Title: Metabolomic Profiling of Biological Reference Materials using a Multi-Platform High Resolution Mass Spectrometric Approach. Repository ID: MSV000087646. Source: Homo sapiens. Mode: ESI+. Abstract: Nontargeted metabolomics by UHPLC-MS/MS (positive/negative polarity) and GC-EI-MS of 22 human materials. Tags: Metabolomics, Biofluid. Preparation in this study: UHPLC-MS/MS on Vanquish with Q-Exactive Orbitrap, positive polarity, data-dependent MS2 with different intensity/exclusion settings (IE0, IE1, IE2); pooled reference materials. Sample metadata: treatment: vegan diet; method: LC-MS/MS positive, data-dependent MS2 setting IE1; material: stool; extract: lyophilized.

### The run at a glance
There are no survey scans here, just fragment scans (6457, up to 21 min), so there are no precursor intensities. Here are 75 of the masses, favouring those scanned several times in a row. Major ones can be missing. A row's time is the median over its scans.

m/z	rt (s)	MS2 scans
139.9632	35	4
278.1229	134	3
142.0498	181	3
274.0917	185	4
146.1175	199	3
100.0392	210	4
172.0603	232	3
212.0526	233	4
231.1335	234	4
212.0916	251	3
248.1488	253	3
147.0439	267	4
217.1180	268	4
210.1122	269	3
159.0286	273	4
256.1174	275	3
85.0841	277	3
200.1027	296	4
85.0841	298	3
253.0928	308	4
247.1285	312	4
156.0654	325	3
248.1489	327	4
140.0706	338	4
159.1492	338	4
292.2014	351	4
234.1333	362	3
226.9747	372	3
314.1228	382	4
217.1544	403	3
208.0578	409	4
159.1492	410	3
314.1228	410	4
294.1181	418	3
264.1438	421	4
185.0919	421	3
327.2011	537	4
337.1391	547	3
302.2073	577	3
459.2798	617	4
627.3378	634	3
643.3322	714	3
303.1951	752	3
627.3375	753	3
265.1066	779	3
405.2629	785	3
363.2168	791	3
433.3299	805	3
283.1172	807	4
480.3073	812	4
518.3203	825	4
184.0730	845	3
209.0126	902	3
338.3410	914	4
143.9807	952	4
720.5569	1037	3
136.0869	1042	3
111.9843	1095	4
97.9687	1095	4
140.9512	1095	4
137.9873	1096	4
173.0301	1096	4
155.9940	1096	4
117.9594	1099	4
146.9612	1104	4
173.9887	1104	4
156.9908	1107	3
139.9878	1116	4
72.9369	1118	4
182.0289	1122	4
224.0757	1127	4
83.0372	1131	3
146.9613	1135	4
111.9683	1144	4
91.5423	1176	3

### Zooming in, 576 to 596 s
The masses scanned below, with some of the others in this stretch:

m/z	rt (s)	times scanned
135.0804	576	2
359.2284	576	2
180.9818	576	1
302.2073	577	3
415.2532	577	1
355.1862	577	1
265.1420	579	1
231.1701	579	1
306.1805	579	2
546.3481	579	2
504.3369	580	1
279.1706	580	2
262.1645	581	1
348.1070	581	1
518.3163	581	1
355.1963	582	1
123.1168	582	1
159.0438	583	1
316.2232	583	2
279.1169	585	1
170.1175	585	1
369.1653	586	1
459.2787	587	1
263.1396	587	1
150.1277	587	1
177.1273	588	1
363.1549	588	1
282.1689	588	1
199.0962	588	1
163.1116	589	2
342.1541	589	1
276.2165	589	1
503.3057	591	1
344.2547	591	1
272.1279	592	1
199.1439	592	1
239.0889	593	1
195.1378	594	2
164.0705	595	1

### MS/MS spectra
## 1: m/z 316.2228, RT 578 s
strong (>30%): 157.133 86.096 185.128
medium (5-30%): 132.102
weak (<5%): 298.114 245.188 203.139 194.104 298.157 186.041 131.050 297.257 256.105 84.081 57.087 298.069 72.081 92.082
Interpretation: Fragment formulas: 157.133 C8H17N2O+, 86.096 C5H12N+. Likely formula C15H29N3O4 ([M+H]+, ion C15H30N3O4+). Estimated probability 0.98.
Chance of each structure for C15H29N3O4 [M+H]+:
Ala-Ile-Ile, CCC(C)C(NC(=O)C(NC(=O)C(C)N)C(C)CC)C(=O)O (8%)
Ala-Ile-Leu, CCC(C)C(NC(=O)C(C)N)C(=O)NC(CC(C)C)C(=O)O (6%)
Ala-Leu-Ile, CCC(C)C(NC(=O)C(CC(C)C)NC(=O)C(C)N)C(=O)O (5%)
Ala-Leu-Leu, CC(C)CC(NC(=O)C(CC(C)C)NC(=O)C(C)N)C(=O)O (3%)
none of these (78%)

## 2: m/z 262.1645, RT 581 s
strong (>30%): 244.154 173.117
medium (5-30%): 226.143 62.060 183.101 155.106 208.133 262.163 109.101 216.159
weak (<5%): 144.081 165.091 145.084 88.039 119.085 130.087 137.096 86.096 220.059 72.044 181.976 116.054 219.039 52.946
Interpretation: Fragment formulas: 244.154 C12H22NO4+, 173.117 C9H17O3+. Likely formula C12H23NO5 ([M+H]+, ion C12H24NO5+). Estimated probability 0.93.

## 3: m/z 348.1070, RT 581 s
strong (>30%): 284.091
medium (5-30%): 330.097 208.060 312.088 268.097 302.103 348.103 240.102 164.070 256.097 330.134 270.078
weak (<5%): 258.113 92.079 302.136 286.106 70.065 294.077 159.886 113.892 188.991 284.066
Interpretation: Fragments: 330.097 C17H16NO6+, 284.091 C16H14NO4+. Composition C17H18NO7+; not identified further. Estimated probability 1.00.

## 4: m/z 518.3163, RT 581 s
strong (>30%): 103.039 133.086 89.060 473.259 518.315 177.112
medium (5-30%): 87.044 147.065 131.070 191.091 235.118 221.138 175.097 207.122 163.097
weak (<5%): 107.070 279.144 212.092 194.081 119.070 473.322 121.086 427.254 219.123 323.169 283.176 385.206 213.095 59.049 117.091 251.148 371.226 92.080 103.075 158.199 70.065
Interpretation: Assigned ions: 473.259 C20H41O12+, 177.112 C8H17O4+, 133.086 C6H13O3+, 103.039 C4H7O3+, 89.060 C4H9O2+, 87.044 C4H7O2+. Likely formula C22H44O12 ([M+NH4]+, ion C22H48NO12+). Estimated probability 0.93.
Chance of each structure for C22H44O12 [M+NH4]+:
CCOC(=O)COCCOCCOCCOCCOCCOCCOCCOCCOCCO (in silico) (20%)
COC(=O)CCOCCOCCOCCOCCOCCOCCOCCOCCOCCO (3%)
none of these (77%)

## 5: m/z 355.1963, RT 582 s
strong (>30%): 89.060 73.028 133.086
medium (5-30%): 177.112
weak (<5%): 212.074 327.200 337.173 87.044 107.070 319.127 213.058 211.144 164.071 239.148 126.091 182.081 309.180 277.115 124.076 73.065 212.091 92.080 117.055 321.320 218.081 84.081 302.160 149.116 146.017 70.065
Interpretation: Assigned ions: 89.060 C4H9O2+, 73.028 C3H5O2+. Likely formula C15H30O9 ([M+H]+, ion C15H31O9+). Estimated probability 0.97. Class: Carboxylic acids and derivatives.
Chance of each structure for C15H30O9 [M+H]+:
O=COCCOCCOCCOCCOCCOCCOCCO (in silico) (22%)
none of these (78%)

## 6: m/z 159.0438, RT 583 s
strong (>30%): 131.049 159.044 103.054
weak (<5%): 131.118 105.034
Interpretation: Neutral losses: CO to 131.049. Assigned ions: 131.049 C9H7O+, 103.054 C8H7+. Likely formula C10H6O2 ([M+H]+, ion C10H7O2+). Estimated probability 0.70.
Chance of each structure for C10H6O2 [M+H]+:
1,2-Naphthoquinone, O=C1C=Cc2ccccc2C1=O (38%)
1,4-Naphthoquinone, O=C1C=CC(=O)c2ccccc21 (22%)
3-methylideneindene-1,2-dione, C=C1C(=O)C(=O)c2ccccc21 (7%)
azulene-1,5-dione, O=C1C=Cc2cc(=O)cccc21 (6%)
azulene-1,7-dione, O=C1C=Cc2cccc(=O)cc21 (4%)
none of these (23%)

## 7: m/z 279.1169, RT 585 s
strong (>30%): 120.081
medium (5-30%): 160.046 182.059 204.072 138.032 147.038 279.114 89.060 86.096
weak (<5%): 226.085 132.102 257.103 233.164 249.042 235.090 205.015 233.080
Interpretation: Low-mass fragments fit 120.081 C8H10N+, 89.060 C4H9O2+, 86.096 C5H12N+. Formula: undetermined. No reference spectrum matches.

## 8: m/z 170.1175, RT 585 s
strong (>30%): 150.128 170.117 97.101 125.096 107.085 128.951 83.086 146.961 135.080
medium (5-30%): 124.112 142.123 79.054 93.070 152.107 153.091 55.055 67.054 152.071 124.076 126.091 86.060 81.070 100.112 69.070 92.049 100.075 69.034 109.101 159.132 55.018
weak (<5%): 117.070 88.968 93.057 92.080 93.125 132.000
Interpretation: Neutral losses: CO to 142.123, H2O + NH3 to 135.080, CH3NO to 125.096, CH2O2 to 124.112. Fragments: 125.096 C8H13O+, 107.085 C8H11+, 97.101 C7H13+. Composition C9H16NO2+; not identified further. Estimated probability 1.00.
Chance of each structure for C9H17NO3 [M+H-H2O]+:
9-amino-9-oxononanoic acid, NC(=O)CCCCCCCC(=O)O (10%)
none of these (90%)

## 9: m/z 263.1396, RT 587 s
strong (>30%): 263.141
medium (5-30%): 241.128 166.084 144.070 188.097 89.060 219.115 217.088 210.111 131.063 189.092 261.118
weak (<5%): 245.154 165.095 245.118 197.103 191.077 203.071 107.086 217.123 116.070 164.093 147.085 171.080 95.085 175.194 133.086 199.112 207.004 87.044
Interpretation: Ion formula probably C17H20NaO+. This ion alone may not settle the call.

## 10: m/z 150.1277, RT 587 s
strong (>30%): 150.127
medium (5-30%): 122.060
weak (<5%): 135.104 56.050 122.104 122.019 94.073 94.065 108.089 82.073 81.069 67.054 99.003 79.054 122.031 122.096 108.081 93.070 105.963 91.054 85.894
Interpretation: Neutral losses: C2H4 to 122.096, C3H6 to 108.081, C4H8 to 94.065, C3H9N to 91.054. Peaks explained: 94.065 C6H8N+, 81.069 C6H9+, 56.050 C3H6N+. Composition C10H16N+; not identified further.

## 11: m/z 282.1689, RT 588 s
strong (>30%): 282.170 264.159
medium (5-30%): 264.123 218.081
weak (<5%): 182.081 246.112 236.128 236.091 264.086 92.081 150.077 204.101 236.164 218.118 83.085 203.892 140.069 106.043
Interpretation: Neutral losses: H2O to 264.159. Candidate ion formulas, none certain: C15H24NO4+ 0.87. The first would be C15H23NO4 as [M+H]+. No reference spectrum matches.

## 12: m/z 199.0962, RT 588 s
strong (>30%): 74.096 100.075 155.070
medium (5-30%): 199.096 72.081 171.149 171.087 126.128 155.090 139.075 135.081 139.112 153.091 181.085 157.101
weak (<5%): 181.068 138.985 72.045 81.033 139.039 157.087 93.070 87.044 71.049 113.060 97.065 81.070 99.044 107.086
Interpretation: Ion formula probably C10H15O4+. This scan alone may not settle the call.

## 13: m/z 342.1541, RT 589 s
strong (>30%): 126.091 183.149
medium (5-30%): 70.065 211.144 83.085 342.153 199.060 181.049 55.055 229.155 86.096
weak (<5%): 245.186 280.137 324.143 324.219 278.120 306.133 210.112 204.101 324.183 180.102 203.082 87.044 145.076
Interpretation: Fragment formulas: 126.091 C7H12NO+, 83.085 C6H11+, 70.065 C4H8N+. Ion formula probably C16H24NO7+. Estimated probability 0.65.

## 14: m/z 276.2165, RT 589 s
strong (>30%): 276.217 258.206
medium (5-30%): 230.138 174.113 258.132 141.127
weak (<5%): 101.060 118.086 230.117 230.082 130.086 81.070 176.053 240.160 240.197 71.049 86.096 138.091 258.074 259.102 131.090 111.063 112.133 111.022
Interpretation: Neutral losses: H2O to 258.206. Assigned ions: 258.206 C14H28NO3+, 174.113 C8H16NO3+, 141.127 C9H17O+, 130.086 C6H12NO2+, 118.086 C5H12NO2+, 101.060 C5H9O2+. Ion formula probably C14H30NO4+. Estimated probability 0.79.
Chance of each structure for C14H29NO4 [M+H]+:
2-(hydroxymethyl)-2-octylpiperidine-3,4,5-triol, CCCCCCCCC1(CO)NCC(O)C(O)C1O (5%)
2-(hydroxymethyl)-1-octylpiperidine-3,4,5-triol, CCCCCCCCN1CC(O)C(O)C(O)C1CO (4%)
CCCCCCCCC(O)C1NC(CO)C(O)C1O (4%)
none of these (87%)

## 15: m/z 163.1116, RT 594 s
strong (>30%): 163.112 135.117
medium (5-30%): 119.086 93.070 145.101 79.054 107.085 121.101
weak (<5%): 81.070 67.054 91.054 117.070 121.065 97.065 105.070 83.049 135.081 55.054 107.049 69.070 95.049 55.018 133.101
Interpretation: Fragments: 145.101 C11H13+, 135.117 C10H15+, 119.086 C9H11+, 93.070 C7H9+. Composition C11H15O+; not identified further. Estimated probability 1.00.

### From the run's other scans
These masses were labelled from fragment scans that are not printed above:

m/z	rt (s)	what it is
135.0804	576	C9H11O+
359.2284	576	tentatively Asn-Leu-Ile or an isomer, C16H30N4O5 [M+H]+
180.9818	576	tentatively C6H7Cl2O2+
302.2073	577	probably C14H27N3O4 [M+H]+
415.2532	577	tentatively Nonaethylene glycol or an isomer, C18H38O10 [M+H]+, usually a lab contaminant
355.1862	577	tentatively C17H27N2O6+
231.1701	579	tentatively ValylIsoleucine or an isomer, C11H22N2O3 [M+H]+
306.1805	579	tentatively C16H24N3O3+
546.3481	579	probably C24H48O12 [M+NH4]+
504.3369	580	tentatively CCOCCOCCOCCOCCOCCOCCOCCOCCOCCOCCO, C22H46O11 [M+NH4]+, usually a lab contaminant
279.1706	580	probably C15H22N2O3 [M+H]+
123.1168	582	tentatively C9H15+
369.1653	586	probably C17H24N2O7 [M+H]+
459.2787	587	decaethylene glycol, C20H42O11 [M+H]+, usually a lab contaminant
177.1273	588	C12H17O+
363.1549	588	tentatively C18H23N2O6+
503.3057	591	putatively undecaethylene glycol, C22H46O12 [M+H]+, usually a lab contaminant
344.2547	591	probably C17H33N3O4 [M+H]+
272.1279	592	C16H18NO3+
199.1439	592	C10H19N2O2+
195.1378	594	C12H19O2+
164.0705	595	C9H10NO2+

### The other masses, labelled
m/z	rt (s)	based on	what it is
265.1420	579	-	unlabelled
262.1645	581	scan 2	probably C12H23NO5 [M+H]+
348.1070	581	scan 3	C17H18NO7+
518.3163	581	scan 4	probably C22H44O12 [M+NH4]+
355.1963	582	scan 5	probably C15H30O9 [M+H]+
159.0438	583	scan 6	probably C10H6O2 [M+H]+
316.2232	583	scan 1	probably C15H29N3O4 [M+H]+
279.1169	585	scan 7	unlabelled
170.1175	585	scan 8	C9H16NO2+
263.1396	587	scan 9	tentatively C17H20NaO+
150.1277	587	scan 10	probably C10H16N+
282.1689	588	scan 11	unlabelled
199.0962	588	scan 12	tentatively C10H15O4+
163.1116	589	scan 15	C11H15O+
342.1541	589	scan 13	tentatively C16H24NO7+
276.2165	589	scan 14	tentatively C14H30NO4+
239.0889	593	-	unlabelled